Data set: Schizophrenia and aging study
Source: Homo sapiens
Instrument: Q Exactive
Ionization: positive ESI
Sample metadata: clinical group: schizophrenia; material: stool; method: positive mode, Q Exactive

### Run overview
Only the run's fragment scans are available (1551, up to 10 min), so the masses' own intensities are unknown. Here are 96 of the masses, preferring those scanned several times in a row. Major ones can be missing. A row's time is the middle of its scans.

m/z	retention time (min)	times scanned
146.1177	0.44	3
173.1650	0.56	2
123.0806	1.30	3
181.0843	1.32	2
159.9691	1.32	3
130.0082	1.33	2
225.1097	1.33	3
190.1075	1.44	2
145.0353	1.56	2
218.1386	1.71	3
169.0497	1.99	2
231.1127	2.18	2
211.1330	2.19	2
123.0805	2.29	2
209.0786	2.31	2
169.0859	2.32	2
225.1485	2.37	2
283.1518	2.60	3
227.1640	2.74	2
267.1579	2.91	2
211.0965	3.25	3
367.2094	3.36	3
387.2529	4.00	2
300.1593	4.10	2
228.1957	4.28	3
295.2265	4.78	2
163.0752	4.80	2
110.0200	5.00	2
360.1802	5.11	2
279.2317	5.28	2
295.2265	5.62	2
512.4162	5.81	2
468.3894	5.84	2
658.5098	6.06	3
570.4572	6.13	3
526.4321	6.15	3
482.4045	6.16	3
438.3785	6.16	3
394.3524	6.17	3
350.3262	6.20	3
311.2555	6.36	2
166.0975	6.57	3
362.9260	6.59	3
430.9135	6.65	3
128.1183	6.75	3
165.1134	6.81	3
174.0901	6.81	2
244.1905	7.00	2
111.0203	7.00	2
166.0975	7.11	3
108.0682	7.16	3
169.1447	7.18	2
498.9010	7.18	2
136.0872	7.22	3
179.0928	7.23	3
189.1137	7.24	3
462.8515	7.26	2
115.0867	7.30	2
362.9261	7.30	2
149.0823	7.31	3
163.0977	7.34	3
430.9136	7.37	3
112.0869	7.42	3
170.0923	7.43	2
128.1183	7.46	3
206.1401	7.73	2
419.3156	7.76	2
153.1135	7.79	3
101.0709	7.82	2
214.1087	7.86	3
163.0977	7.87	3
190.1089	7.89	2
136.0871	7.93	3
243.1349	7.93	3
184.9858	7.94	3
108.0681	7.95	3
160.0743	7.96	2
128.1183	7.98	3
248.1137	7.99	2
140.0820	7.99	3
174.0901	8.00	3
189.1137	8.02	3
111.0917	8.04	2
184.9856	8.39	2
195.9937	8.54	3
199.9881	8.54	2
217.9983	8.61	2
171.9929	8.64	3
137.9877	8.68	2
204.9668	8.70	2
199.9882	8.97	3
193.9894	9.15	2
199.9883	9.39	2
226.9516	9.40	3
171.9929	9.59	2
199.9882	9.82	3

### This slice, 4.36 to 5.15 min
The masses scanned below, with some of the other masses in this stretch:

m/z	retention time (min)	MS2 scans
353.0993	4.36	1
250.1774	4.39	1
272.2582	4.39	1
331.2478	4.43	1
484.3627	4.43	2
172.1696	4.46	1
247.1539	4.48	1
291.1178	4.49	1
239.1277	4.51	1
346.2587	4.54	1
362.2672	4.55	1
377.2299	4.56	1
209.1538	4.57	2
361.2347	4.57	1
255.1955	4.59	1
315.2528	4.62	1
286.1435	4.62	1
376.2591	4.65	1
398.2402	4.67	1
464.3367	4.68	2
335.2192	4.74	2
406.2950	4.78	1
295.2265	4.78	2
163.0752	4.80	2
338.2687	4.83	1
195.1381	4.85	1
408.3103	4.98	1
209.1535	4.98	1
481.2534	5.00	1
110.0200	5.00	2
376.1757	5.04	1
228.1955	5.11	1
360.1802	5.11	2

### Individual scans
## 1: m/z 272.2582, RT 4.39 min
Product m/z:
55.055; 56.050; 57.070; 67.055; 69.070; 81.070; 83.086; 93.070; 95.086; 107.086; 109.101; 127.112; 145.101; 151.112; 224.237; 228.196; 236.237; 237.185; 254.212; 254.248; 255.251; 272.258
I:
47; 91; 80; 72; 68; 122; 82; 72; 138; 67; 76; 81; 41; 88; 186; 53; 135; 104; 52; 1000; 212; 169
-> Likely formula C16H33NO2 ([M+H]+, ion C16H34NO2+). (p = 0.94)

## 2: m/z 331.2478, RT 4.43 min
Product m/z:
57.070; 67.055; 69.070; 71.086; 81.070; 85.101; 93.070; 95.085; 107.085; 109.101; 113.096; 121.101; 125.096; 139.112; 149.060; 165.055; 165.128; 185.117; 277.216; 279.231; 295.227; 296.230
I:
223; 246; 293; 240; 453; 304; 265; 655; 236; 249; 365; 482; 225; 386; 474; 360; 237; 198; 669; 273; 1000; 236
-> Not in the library, but it fragments like FA 18:1;O2 offset by +15.9949 = +O. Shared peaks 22, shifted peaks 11. Ion C18H35O5+, neutral C18H34O5. The formula is firmer than the structure.

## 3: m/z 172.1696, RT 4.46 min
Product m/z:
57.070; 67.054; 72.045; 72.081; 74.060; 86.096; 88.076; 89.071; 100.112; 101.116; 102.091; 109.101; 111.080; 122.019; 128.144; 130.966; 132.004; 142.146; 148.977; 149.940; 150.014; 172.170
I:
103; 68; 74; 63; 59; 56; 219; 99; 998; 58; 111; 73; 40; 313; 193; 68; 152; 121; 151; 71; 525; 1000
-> Likely formula C10H21NO ([M+H]+, ion C10H22NO+). (p = 0.96).
Ranked candidates for C10H21NO [M+H]+:
  N,N-Dimethyloctanamide, CCCCCCCC(=O)N(C)C, p=0.08
  N-pentylpentanamide, CCCCCNC(=O)CCCC, p=0.05
  Decanamide, CCCCCCCCCC(N)=O, p=0.05
  not listed, p=0.82

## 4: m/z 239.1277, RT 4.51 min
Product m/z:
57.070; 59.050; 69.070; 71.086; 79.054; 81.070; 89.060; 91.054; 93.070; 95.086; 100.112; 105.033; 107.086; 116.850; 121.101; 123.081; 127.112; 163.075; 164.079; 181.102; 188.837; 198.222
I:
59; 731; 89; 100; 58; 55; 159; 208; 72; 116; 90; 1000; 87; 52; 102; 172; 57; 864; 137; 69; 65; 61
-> Likely formula C13H18O4 ([M+H]+, ion C13H19O4+). (p = 0.94) Likely class: Benzene and substituted derivatives.

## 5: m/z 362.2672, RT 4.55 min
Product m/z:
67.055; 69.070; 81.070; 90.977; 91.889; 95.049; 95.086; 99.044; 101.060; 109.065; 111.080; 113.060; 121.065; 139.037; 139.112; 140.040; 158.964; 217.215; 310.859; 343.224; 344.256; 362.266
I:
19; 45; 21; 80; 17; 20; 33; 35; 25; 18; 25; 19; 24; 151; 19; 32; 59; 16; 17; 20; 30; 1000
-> Losses from the precursor: H2O to 344.256. By mass alone: 111.080 C7H11O+, 101.060 C5H9O2+, 99.044 C5H7O2+, 95.086 C7H11+, 69.070 C5H9+.

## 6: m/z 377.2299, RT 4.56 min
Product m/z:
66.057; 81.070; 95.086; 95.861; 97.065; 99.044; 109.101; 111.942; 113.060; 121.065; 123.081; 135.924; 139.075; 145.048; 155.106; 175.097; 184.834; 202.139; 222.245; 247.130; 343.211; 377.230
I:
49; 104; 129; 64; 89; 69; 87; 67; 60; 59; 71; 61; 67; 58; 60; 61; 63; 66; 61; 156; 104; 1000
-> Tentative composition C20H34NaO5+. (p = 0.74)

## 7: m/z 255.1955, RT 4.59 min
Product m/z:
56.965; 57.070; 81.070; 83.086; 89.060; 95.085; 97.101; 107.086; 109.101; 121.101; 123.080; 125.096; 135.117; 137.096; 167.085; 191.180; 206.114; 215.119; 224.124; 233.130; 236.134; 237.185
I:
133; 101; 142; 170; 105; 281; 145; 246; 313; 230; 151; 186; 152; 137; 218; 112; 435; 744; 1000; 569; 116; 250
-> Losses from the precursor: H2O to 237.185, CH2O2 + H2O to 191.180. Tentative composition C15H27O3+. Much of the strong signal is not assigned to this ion.

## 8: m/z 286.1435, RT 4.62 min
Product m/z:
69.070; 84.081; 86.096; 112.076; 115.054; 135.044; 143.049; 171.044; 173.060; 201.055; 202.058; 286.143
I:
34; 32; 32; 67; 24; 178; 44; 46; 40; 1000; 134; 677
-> Level 2: Piperine | C17H19NO3 | [M+H]+ | O=C(C=CC=Cc1ccc2c(c1)OCO2)N1CCCCC1 No standard was run, so an isomer is possible. Class: Alkaloids and derivatives.

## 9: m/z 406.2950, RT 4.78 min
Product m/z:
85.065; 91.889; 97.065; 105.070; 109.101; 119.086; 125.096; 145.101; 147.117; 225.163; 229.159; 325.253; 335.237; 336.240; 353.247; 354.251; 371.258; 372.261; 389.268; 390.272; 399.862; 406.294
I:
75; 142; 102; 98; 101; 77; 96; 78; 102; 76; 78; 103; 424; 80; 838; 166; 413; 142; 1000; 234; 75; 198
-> Composition C24H40NO4+; not identified further. (p = 1.00)

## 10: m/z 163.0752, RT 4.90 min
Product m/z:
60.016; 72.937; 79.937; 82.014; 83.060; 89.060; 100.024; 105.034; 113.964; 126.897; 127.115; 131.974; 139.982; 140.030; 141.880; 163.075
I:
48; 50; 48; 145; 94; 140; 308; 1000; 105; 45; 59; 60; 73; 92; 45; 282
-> Composition C10H11O2+; not identified further. (p = 0.98)

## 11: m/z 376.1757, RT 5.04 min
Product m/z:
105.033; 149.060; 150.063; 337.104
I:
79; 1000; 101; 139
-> Triethylene glycol dibenzoate, O=C(OCCOCCOCCOC(=O)c1ccccc1)c1ccccc1; C20H22O6, [M+NH4]+. No standard was run. (p = 0.90). Likely class: Benzene and substituted derivatives.
Ranked candidates for C20H22O6 [M+NH4]+:
  Triethylene glycol dibenzoate, O=C(OCCOCCOCCOC(=O)c1ccccc1)c1ccccc1, p=0.90
  not listed, p=0.10

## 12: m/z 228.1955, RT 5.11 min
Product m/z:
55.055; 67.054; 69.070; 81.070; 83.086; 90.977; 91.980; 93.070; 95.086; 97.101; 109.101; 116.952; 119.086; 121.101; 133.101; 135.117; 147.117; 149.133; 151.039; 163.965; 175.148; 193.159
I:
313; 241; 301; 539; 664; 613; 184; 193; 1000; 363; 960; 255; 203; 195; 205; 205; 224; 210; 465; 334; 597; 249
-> Composition C13H26NO2+; not identified further. (p = 1.00)

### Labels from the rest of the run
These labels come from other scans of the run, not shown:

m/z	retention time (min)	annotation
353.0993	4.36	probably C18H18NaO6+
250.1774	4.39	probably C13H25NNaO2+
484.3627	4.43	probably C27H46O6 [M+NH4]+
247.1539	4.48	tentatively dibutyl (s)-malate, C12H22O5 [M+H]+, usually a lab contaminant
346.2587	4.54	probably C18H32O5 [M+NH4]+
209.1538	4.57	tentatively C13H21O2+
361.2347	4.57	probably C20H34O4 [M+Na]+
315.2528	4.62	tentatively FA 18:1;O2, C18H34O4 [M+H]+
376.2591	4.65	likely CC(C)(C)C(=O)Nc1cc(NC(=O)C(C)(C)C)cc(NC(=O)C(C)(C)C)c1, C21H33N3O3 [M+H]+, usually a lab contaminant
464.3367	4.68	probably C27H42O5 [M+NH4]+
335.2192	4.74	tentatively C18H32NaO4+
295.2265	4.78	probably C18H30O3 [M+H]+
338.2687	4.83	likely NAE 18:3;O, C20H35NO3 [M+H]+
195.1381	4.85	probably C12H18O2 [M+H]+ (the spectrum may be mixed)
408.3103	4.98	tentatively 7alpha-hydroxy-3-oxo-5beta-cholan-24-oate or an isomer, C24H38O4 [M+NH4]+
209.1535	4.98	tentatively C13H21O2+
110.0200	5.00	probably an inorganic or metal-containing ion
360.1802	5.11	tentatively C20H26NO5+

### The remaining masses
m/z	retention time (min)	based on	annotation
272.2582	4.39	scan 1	probably C16H33NO2 [M+H]+
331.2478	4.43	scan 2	C18H35O5+
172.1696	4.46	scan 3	probably C10H21NO [M+H]+
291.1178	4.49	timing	probably [M+2Na-H]+ of the molecule that gives 247.1539 (tentatively dibutyl (s)-malate), usually a lab contaminant
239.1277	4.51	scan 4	probably C13H18O4 [M+H]+
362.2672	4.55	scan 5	unassigned
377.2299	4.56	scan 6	tentatively C20H34NaO5+
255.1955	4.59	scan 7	tentatively C15H27O3+ (the spectrum may be mixed)
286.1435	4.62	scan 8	putatively Piperine, C17H19NO3 [M+H]+
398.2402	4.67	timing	probably [M+Na]+ of the molecule that gives 376.2591 (C21H33N3O3), usually a lab contaminant
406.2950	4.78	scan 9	C24H40NO4+
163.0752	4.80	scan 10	C10H11O2+
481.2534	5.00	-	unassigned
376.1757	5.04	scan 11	Triethylene glycol dibenzoate, C20H22O6 [M+NH4]+, usually a lab contaminant
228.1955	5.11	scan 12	C13H26NO2+

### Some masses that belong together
- At 4.48 min, 2 masses probably come from one molecule, tentatively dibutyl (s)-malate (C12H22O5), usually a lab contaminant: 247.1539 [M+H]+ and 291.1178 [M+2Na-H]+.
- At 4.65 min, 2 masses probably come from one molecule, likely CC(C)(C)C(=O)Nc1cc(NC(=O)C(C)(C)C)cc(NC(=O)C(C)(C)C)c1 (C21H33N3O3), usually a lab contaminant: 376.2591 [M+H]+ and 398.2402 [M+Na]+.